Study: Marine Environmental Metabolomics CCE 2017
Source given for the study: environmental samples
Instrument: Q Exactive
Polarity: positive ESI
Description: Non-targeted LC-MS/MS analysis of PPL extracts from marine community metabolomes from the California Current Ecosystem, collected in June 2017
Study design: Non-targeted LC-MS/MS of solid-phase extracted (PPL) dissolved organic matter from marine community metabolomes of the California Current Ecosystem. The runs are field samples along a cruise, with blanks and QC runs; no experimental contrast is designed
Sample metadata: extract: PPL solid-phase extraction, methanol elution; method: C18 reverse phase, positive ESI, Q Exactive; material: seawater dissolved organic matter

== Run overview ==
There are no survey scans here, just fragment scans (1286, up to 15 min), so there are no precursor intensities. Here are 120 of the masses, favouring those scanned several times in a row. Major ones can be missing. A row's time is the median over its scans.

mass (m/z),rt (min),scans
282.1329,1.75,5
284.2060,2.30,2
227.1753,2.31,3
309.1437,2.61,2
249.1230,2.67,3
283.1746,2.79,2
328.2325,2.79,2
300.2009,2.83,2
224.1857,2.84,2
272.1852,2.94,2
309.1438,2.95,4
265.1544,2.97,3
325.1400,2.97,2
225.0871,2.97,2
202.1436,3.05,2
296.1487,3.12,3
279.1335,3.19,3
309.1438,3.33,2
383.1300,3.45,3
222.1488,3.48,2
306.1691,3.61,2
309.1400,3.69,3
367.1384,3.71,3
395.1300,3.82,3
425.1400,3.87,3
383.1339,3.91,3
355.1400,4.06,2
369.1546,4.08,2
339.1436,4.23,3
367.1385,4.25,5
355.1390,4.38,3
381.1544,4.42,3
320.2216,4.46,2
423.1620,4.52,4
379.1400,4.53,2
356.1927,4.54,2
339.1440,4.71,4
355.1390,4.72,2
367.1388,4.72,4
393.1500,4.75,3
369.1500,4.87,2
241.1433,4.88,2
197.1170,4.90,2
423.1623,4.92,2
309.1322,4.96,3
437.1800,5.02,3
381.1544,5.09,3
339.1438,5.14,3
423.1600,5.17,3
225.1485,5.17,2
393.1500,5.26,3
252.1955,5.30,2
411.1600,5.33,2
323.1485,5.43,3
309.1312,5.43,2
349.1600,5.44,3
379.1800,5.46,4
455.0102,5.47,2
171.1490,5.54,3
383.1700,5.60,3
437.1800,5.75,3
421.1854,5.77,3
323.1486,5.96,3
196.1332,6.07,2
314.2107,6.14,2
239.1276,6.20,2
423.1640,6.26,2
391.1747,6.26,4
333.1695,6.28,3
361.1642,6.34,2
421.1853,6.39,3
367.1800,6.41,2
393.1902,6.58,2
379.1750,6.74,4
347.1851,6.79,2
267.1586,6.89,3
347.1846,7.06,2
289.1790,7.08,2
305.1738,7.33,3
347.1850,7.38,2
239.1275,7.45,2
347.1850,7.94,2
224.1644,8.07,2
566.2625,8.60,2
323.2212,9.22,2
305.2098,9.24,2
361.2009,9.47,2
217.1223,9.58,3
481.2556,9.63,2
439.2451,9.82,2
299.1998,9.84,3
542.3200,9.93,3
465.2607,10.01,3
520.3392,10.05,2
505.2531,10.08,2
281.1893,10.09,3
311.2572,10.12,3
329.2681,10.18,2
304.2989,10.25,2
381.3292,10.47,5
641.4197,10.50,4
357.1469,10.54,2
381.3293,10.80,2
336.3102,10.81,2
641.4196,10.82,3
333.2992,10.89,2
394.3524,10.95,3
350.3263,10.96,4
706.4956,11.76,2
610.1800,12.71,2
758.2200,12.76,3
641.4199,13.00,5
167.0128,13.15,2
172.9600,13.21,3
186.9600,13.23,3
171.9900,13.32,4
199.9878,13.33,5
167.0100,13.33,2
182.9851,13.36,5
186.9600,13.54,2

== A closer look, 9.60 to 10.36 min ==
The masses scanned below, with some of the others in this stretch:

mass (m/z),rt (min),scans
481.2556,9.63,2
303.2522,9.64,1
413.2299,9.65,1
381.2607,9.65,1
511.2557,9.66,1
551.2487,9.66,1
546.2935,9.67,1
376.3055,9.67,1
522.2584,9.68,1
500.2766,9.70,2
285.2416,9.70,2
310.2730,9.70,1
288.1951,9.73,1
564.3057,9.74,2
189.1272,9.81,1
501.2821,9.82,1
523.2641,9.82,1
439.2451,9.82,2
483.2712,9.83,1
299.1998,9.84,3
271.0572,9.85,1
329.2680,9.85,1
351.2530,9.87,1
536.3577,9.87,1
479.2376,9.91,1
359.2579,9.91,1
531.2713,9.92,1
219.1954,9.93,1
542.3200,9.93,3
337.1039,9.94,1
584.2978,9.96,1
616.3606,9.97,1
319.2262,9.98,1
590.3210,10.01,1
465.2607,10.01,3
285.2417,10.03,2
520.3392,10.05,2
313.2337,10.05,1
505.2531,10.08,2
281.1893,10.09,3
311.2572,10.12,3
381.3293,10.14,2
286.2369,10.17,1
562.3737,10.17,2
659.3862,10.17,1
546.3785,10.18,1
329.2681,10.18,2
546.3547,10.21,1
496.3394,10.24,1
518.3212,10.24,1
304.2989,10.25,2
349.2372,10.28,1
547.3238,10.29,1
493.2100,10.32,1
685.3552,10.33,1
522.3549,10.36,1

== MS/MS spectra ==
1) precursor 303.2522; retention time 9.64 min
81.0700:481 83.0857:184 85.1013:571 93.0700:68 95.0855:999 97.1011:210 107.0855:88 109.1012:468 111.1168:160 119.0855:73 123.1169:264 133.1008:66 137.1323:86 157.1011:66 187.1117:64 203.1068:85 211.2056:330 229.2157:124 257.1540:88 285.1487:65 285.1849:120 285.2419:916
A weak lead: MG 14:0, C17H34O4, [M+H]+. Estimated probability 0.63.
Peaks:
m/z 285.2419 C17H33O3+
m/z 229.2157 C14H29O2+
m/z 211.2056 C14H27O+
m/z 137.1323 C10H17+
m/z 123.1169 C9H15+
m/z 119.0855 C9H11+
m/z 111.1168 C8H15+
m/z 109.1012 C8H13+
m/z 107.0855 C8H11+
m/z 97.1011 C7H13+
m/z 95.0855 C7H11+
m/z 93.0700 C7H9+
m/z 85.1013 C6H13+
m/z 83.0857 C6H11+
m/z 81.0700 C6H9+

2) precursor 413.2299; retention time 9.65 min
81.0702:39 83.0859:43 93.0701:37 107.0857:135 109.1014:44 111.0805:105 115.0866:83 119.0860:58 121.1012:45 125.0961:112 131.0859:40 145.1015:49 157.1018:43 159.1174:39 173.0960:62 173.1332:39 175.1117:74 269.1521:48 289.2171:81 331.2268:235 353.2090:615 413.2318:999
Likely formula C23H34O5 ([M+Na]+, ion C23H34NaO5+). Estimated probability 0.77.
Peaks:
m/z 413.2318 C23H34NaO5+ precursor
m/z 353.2090 C21H30NaO3+
m/z 331.2268 C21H31O3+
m/z 289.2171 C19H29O2+
m/z 269.1521 C16H22NaO2+
m/z 175.1117 C12H15O+
m/z 173.1332 C13H17+
m/z 173.0960 C12H13O+
m/z 159.1174 C12H15+
m/z 157.1018 C12H13+
m/z 131.0859 C10H11+
m/z 125.0961 C8H13O+
m/z 121.1012 C9H13+
m/z 119.0860 C9H11+
m/z 111.0805 C7H11O+
m/z 109.1014 C8H13+
m/z 107.0857 C8H11+
m/z 93.0701 C7H9+
m/z 83.0859 C6H11+
m/z 81.0702 C6H9+

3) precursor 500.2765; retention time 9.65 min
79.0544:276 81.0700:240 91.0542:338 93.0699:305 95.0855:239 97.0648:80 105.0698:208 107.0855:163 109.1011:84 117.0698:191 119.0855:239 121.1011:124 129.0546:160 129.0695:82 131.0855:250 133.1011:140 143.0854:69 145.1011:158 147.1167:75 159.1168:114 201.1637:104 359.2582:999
Level 3: LPE 20:5 | C25H42NO7P | [M+H]+.
Peaks:
m/z 359.2582 C23H35O3+
m/z 201.1637 C15H21+
m/z 159.1168 C12H15+
m/z 147.1167 C11H15+
m/z 143.0854 C11H11+
m/z 131.0855 C10H11+
m/z 129.0695 C10H9+
m/z 129.0546 C6H9O3+
m/z 121.1011 C9H13+
m/z 119.0855 C9H11+
m/z 117.0698 C9H9+
m/z 109.1011 C8H13+
m/z 107.0855 C8H11+
m/z 105.0698 C8H9+
m/z 97.0648 C6H9O+
m/z 95.0855 C7H11+
m/z 93.0699 C7H9+
m/z 91.0542 C7H7+
m/z 81.0700 C6H9+
m/z 79.0544 C6H7+

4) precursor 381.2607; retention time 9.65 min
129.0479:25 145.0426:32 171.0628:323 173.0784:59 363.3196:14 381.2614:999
Ion formula probably C20H38NaO5+. This scan alone may not settle the call. Estimated probability 0.72.
Peaks:
m/z 381.2614 C20H38NaO5+ precursor
m/z 173.0784 C6H14NaO4+
m/z 171.0628 C6H12NaO4+

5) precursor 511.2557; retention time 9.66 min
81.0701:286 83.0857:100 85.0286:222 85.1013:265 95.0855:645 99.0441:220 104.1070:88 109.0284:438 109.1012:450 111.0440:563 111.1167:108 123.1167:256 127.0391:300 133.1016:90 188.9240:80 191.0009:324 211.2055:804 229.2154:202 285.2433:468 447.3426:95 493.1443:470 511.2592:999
A weak lead: SQMG 14:0, C23H44O11S, [M+H-H2O]+. This scan alone may not settle the call. Estimated probability 0.66.
Peaks:
m/z 511.2592 C23H43O10S+ precursor
m/z 285.2433 C17H33O3+
m/z 229.2154 C14H29O2+
m/z 211.2055 C14H27O+
m/z 191.0009 C6H7O5S+
m/z 127.0391 C6H7O3+
m/z 123.1167 C9H15+
m/z 111.1167 C8H15+
m/z 111.0440 C6H7O2+
m/z 109.1012 C8H13+
m/z 109.0284 C6H5O2+
m/z 99.0441 C5H7O2+
m/z 95.0855 C7H11+
m/z 85.1013 C6H13+
m/z 85.0286 C4H5O2+
m/z 83.0857 C6H11+
m/z 81.0701 C6H9+

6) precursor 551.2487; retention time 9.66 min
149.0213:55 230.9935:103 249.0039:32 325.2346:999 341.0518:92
Likely the lipid SQMG 14:0 (C23H44O11S, [M+Na]+). Estimated probability 0.79.
Peaks:
m/z 341.0518 C9H18NaO10S+
m/z 325.2346 C17H34NaO4+
m/z 230.9935 C6H8NaO6S+

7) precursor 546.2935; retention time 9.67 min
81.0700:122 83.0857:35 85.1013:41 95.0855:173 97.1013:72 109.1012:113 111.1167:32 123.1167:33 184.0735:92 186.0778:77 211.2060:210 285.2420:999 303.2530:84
Comes out with scan 6, and the two masses fit one molecule, C23H44O11S, as [M+Na]+ there and [M+NH4]+ here. A weak lead: SQMG 14:0, C23H44O11S, [M+NH4]+. Estimated probability 0.66.
Peaks:
m/z 303.2530 C17H35O4+
m/z 285.2420 C17H33O3+
m/z 211.2060 C14H27O+
m/z 109.1012 C8H13+
m/z 97.1013 C7H13+
m/z 95.0855 C7H11+
m/z 85.1013 C6H13+
m/z 81.0700 C6H9+

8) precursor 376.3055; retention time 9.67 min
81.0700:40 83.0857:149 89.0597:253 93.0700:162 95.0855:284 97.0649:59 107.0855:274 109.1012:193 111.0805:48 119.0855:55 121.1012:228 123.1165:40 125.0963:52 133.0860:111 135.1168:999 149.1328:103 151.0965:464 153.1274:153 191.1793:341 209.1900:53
Likely formula C20H38O5 ([M+NH4]+, ion C20H42NO5+). Estimated probability 0.89.
Peaks:
m/z 191.1793 C14H23+
m/z 153.1274 C10H17O+
m/z 151.0965 C6H15O4+
m/z 149.1328 C11H17+
m/z 135.1168 C10H15+
m/z 125.0963 C8H13O+
m/z 123.1165 C9H15+
m/z 121.1012 C9H13+
m/z 119.0855 C9H11+
m/z 111.0805 C7H11O+
m/z 109.1012 C8H13+
m/z 107.0855 C8H11+
m/z 97.0649 C6H9O+
m/z 95.0855 C7H11+
m/z 93.0700 C7H9+
m/z 83.0857 C6H11+

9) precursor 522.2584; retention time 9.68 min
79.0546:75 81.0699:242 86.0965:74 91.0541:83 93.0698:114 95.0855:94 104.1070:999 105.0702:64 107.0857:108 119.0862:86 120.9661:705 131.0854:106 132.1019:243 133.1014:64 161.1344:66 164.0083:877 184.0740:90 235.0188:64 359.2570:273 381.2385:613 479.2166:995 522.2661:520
Comes out with scan 3, and together they fit one molecule, C25H42NO7P, as [M+H]+ there and [M+Na]+ here. Going by this scan only: Small ions: 132.1019 C6H14NO2+, 131.0854 C10H11+, 107.0857 C8H11+, 105.0702 C8H9+, 104.1070 C5H14NO+, 95.0855 C7H11+, 93.0698 C7H9+, 91.0541 C7H7+, 86.0965 C5H12N+, 81.0699 C6H9+, 79.0546 C6H7+.

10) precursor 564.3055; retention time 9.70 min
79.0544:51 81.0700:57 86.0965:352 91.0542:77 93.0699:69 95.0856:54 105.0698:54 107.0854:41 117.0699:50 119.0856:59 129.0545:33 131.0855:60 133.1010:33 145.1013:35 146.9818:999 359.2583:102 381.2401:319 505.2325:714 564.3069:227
Likely the lipid LPC 20:5 (C28H48NO7P, [M+Na]+). Estimated probability 0.81.
Peaks:
m/z 564.3069 C28H48NNaO7P+ precursor
m/z 505.2325 C25H39NaO7P+
m/z 359.2583 C23H35O3+
m/z 146.9818 C2H5NaO4P+
m/z 131.0855 C10H11+
m/z 119.0856 C9H11+
m/z 117.0699 C9H9+
m/z 107.0854 C8H11+
m/z 105.0698 C8H9+
m/z 95.0856 C7H11+
m/z 93.0699 C7H9+
m/z 91.0542 C7H7+
m/z 86.0965 C5H12N+
m/z 81.0700 C6H9+
m/z 79.0544 C6H7+

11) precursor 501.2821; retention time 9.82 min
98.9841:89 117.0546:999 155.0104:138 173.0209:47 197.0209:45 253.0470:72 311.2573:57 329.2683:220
A weak lead: LPG 16:0;O, C22H45O10P, [M+H]+. Estimated probability 0.63.
Peaks:
m/z 329.2683 C19H37O4+
m/z 311.2573 C19H35O3+
m/z 253.0470 C8H14O7P+
m/z 197.0209 C5H10O6P+
m/z 173.0209 C3H10O6P+
m/z 155.0104 C3H8O5P+
m/z 117.0546 C5H9O3+
m/z 98.9841 H4O4P+

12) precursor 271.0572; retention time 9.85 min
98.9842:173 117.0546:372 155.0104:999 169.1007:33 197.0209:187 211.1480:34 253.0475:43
Candidate ion formulas, none certain: C8H16O8P+, score 0.81; C13H12NaO5+, score 0.17. If right, neutral C8H15O8P, [M+H]+. Under C8H16O8P+: fragment formulas: 253.0475 C8H14O7P+, 197.0209 C5H10O6P+, 155.0104 C3H8O5P+, 117.0546 C5H9O3+, 98.9842 H4O4P+.

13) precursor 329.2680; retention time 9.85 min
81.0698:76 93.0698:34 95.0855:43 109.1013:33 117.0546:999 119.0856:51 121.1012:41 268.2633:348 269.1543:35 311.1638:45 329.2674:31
Ion formula probably C19H37O4+.
Peaks:
m/z 329.2674 C19H37O4+ precursor
m/z 121.1012 C9H13+
m/z 119.0856 C9H11+
m/z 117.0546 C5H9O3+
m/z 95.0855 C7H11+
m/z 81.0698 C6H9+

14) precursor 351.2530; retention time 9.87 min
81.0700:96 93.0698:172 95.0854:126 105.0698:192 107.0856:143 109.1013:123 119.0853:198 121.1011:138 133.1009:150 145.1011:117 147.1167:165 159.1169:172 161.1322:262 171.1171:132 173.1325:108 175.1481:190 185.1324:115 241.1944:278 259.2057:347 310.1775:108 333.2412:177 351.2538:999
Likely formula C21H34O4 ([M+H]+, ion C21H35O4+). Estimated probability 0.82.
Peaks:
m/z 351.2538 C21H35O4+ precursor
m/z 259.2057 C18H27O+
m/z 241.1944 C18H25+
m/z 185.1324 C14H17+
m/z 175.1481 C13H19+
m/z 173.1325 C13H17+
m/z 171.1171 C13H15+
m/z 161.1322 C12H17+
m/z 159.1169 C12H15+
m/z 147.1167 C11H15+
m/z 121.1011 C9H13+
m/z 119.0853 C9H11+
m/z 109.1013 C8H13+
m/z 107.0856 C8H11+
m/z 105.0698 C8H9+
m/z 95.0854 C7H11+
m/z 93.0698 C7H9+
m/z 81.0700 C6H9+

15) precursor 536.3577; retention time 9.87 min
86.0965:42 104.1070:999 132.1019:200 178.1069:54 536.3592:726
Tentatively LDGCC 20:5, CCC=CCC=CCC=CCC=CCC=CCCCC(=O)OCC(O)COC(OCC[N+](C)(C)C)C(=O)[O-] or a related isomer (C30H49NO7, [M+H]+). This scan alone may not settle the call. Estimated probability 0.65.
Peaks:
m/z 536.3592 C30H50NO7+ precursor
m/z 178.1069 C7H16NO4+
m/z 132.1019 C6H14NO2+
m/z 104.1070 C5H14NO+
m/z 86.0965 C5H12N+
Possible structures for C30H49NO7 [M+H]+ (probability):
19% LDGCC 20:5, CCC=CCC=CCC=CCC=CCC=CCCCC(=O)OCC(O)COC(OCC[N+](C)(C)C)C(=O)[O-]
81% other

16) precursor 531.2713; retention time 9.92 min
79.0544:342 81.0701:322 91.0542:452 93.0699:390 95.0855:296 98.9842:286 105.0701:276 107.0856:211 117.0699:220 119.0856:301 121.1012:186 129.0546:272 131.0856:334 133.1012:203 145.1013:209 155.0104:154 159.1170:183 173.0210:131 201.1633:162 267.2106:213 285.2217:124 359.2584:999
A weak lead: LPG 20:5, C26H43O9P, [M+H]+. Estimated probability 0.59.
Peaks:
m/z 359.2584 C23H35O3+
m/z 285.2217 C20H29O+
m/z 267.2106 C20H27+
m/z 201.1633 C15H21+
m/z 173.0210 C3H10O6P+
m/z 159.1170 C12H15+
m/z 155.0104 C3H8O5P+
m/z 131.0856 C10H11+
m/z 129.0546 C6H9O3+
m/z 121.1012 C9H13+
m/z 119.0856 C9H11+
m/z 117.0699 C9H9+
m/z 107.0856 C8H11+
m/z 105.0701 C8H9+
m/z 98.9842 H4O4P+
m/z 95.0855 C7H11+
m/z 93.0699 C7H9+
m/z 91.0542 C7H7+
m/z 81.0701 C6H9+
m/z 79.0544 C6H7+

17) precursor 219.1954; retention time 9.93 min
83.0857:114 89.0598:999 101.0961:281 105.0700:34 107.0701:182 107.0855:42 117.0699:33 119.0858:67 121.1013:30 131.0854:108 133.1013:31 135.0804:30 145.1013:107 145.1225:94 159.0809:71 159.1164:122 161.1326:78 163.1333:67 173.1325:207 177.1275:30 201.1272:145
Tentatively 1-[2-(2-butoxyethoxy)ethoxy]butane, CCCCOCCOCCOCCCC or a related isomer (C12H26O3, [M+H]+). Estimated probability 0.50. Class: Organooxygen compounds.
Peaks:
m/z 163.1333 C8H19O3+
m/z 145.1225 C8H17O2+
m/z 107.0855 C8H11+
m/z 107.0701 C4H11O3+
m/z 101.0961 C6H13O+
m/z 83.0857 C6H11+

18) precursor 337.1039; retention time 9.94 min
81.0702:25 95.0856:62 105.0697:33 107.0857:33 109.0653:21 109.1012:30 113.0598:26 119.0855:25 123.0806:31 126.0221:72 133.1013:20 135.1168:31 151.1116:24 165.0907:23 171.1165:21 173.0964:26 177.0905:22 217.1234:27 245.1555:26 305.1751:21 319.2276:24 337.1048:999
Ion formula probably C18H18NaO5+. This scan alone may not settle the call. Estimated probability 0.83.
Peaks:
m/z 337.1048 C18H18NaO5+ precursor
m/z 177.0905 C11H13O2+
m/z 173.0964 C12H13O+
m/z 171.1165 C13H15+
m/z 165.0907 C10H13O2+
m/z 151.1116 C10H15O+
m/z 135.1168 C10H15+
m/z 123.0806 C8H11O+
m/z 119.0855 C9H11+
m/z 113.0598 C6H9O2+
m/z 109.1012 C8H13+
m/z 109.0653 C7H9O+
m/z 107.0857 C8H11+
m/z 105.0697 C8H9+
m/z 95.0856 C7H11+
m/z 81.0702 C6H9+

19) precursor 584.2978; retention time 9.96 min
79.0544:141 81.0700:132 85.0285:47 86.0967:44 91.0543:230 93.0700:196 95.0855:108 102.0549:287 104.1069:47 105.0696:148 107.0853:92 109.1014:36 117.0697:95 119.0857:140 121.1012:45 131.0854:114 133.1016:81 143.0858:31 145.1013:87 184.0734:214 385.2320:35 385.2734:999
Ion formula probably C29H47NO9P+. Estimated probability 0.82.
Peaks:
m/z 385.2734 C25H37O3+
m/z 184.0734 C5H15NO4P+
m/z 131.0854 C10H11+
m/z 121.1012 C9H13+
m/z 119.0857 C9H11+
m/z 117.0697 C9H9+
m/z 107.0853 C8H11+
m/z 105.0696 C8H9+
m/z 104.1069 C5H14NO+
m/z 102.0549 C4H8NO2+
m/z 95.0855 C7H11+
m/z 93.0700 C7H9+
m/z 91.0543 C7H7+
m/z 86.0967 C5H12N+
m/z 85.0285 C4H5O2+
m/z 81.0700 C6H9+
m/z 79.0544 C6H7+

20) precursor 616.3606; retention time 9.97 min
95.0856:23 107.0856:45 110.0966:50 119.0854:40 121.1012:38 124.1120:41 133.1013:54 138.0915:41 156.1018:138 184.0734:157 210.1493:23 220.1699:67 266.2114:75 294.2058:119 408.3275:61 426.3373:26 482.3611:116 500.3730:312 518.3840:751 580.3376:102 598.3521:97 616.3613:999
Losses from the precursor: H2O to 598.3521, H3PO4 to 518.3840. Small ions: 156.1018 C8H14NO2+, 138.0915 C8H12NO+, 124.1120 C8H14N+, 121.1012 C9H13+, 119.0854 C9H11+, 110.0966 C7H12N+, 107.0856 C8H11+.

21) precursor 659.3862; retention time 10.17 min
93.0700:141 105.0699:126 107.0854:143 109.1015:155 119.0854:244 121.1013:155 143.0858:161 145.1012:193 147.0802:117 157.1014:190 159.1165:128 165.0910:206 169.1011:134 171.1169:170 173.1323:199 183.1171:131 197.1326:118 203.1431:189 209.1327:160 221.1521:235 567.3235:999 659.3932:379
Small ions: 173.1323 C13H17+, 171.1169 C13H15+, 169.1011 C13H13+, 165.0910 C10H13O2+, 159.1165 C12H15+, 157.1014 C12H13+, 143.0858 C11H11+, 121.1013 C9H13+, 119.0854 C9H11+, 109.1015 C8H13+, 107.0854 C8H11+, 105.0699 C8H9+, 93.0700 C7H9+.

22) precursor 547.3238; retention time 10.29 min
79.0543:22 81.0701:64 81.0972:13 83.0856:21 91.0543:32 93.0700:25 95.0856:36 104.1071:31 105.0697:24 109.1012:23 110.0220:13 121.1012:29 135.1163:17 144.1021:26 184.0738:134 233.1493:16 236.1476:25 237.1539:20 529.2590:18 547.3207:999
Small ions: 144.1021 C7H14NO2+, 135.1163 C10H15+, 121.1012 C9H13+, 109.1012 C8H13+, 105.0697 C8H9+, 104.1071 C5H14NO+, 95.0856 C7H11+, 93.0700 C7H9+, 91.0543 C7H7+, 83.0856 C6H11+, 81.0701 C6H9+, 79.0543 C6H7+.

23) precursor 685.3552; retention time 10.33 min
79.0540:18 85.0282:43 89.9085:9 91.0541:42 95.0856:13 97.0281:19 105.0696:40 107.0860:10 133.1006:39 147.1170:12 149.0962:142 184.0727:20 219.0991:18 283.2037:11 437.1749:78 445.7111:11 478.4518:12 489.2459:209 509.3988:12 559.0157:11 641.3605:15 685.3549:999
Ion formula probably C36H54NaO11+. Estimated probability 0.51.
Peaks:
m/z 685.3549 C36H54NaO11+ precursor
m/z 489.2459 C25H38NaO8+
m/z 283.2037 C18H28NaO+
m/z 219.0991 C11H16NaO3+
m/z 149.0962 C10H13O+
m/z 147.1170 C11H15+
m/z 107.0860 C8H11+
m/z 105.0696 C8H9+
m/z 97.0281 C5H5O2+
m/z 95.0856 C7H11+
m/z 91.0541 C7H7+
m/z 85.0282 C4H5O2+
m/z 79.0540 C6H7+

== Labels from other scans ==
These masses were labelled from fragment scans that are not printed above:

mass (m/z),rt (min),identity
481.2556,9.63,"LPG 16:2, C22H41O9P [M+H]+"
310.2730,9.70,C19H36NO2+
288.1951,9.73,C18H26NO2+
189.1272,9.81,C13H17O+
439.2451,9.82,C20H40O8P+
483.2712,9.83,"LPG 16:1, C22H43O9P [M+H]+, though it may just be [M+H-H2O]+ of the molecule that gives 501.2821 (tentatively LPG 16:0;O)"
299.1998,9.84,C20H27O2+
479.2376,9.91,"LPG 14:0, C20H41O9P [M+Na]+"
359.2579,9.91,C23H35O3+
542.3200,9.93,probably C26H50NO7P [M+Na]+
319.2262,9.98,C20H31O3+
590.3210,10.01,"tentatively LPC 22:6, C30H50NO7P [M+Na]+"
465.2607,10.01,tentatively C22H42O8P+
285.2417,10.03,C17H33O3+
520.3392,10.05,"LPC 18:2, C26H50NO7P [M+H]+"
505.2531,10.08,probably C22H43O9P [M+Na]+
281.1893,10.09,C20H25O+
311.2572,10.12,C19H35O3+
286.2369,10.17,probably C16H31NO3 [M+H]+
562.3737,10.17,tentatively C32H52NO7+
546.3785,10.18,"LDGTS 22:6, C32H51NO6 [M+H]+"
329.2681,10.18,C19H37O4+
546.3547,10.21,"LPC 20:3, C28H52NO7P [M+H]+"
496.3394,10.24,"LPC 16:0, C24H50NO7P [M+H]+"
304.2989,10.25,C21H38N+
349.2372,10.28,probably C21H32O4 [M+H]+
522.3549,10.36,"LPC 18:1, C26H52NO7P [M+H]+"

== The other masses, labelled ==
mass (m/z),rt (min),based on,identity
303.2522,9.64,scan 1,"tentatively MG 14:0, C17H34O4 [M+H]+"
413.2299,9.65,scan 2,probably C23H34O5 [M+Na]+
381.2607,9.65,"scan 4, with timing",probably [M+Na]+ of the molecule that gives 376.3055 (C20H38O5)
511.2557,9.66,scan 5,"tentatively SQMG 14:0, C23H44O11S [M+H-H2O]+"
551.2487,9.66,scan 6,"likely SQMG 14:0, C23H44O11S [M+Na]+"
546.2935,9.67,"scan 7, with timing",probably [M+NH4]+ of the molecule that gives 551.2487 (likely SQMG 14:0)
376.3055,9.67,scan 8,probably C20H38O5 [M+NH4]+
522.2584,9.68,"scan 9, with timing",probably [M+Na]+ of the molecule that gives 500.2766 (LPE 20:5)
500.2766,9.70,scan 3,"LPE 20:5, C25H42NO7P [M+H]+"
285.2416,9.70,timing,probably [M+H-H2O]+ of the molecule that gives 303.2522 (tentatively MG 14:0)
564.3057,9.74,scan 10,"likely LPC 20:5, C28H48NO7P [M+Na]+"
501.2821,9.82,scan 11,"tentatively LPG 16:0;O, C22H45O10P [M+H]+"
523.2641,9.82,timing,probably [M+Na]+ of the molecule that gives 501.2821 (tentatively LPG 16:0;O)
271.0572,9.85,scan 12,unknown
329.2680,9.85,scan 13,tentatively C19H37O4+
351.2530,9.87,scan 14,probably C21H34O4 [M+H]+
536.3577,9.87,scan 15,"tentatively LDGCC 20:5 or an isomer, C30H49NO7 [M+H]+"
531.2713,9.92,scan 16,"tentatively LPG 20:5, C26H43O9P [M+H]+"
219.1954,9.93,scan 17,"tentatively 1-[2-(2-butoxyethoxy)ethoxy]butane or an isomer, C12H26O3 [M+H]+, usually a lab contaminant"
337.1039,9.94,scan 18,tentatively C18H18NaO5+
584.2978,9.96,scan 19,tentatively C29H47NO9P+
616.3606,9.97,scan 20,unknown
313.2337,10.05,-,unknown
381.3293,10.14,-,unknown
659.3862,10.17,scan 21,unknown
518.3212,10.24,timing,probably [M+Na]+ of the molecule that gives 496.3394 (LPC 16:0)
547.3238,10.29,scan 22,unknown
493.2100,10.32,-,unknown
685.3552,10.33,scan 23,tentatively C36H54NaO11+

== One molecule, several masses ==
- At 9.64 min, 2 masses probably come from one molecule, tentatively MG 14:0 (C17H34O4): 303.2522 [M+H]+ and 285.2416 [M+H-H2O]+.
- At 9.66 min, 2 masses probably come from one molecule, likely SQMG 14:0 (C23H44O11S): 551.2487 [M+Na]+ and 546.2935 [M+NH4]+.
- At 9.67 min, 2 masses probably come from one molecule, C20H38O5: 376.3055 [M+NH4]+ and 381.2607 [M+Na]+.
- At 9.70 min, 2 masses probably come from one molecule, LPE 20:5 (C25H42NO7P): 500.2766 [M+H]+ and 522.2584 [M+Na]+.
- At 9.82 min, 2 masses probably come from one molecule, tentatively LPG 16:0;O (C22H45O10P): 501.2821 [M+H]+ and 523.2641 [M+Na]+.
- At 10.24 min, 2 masses probably come from one molecule, LPC 16:0 (C24H50NO7P): 496.3394 [M+H]+ and 518.3212 [M+Na]+.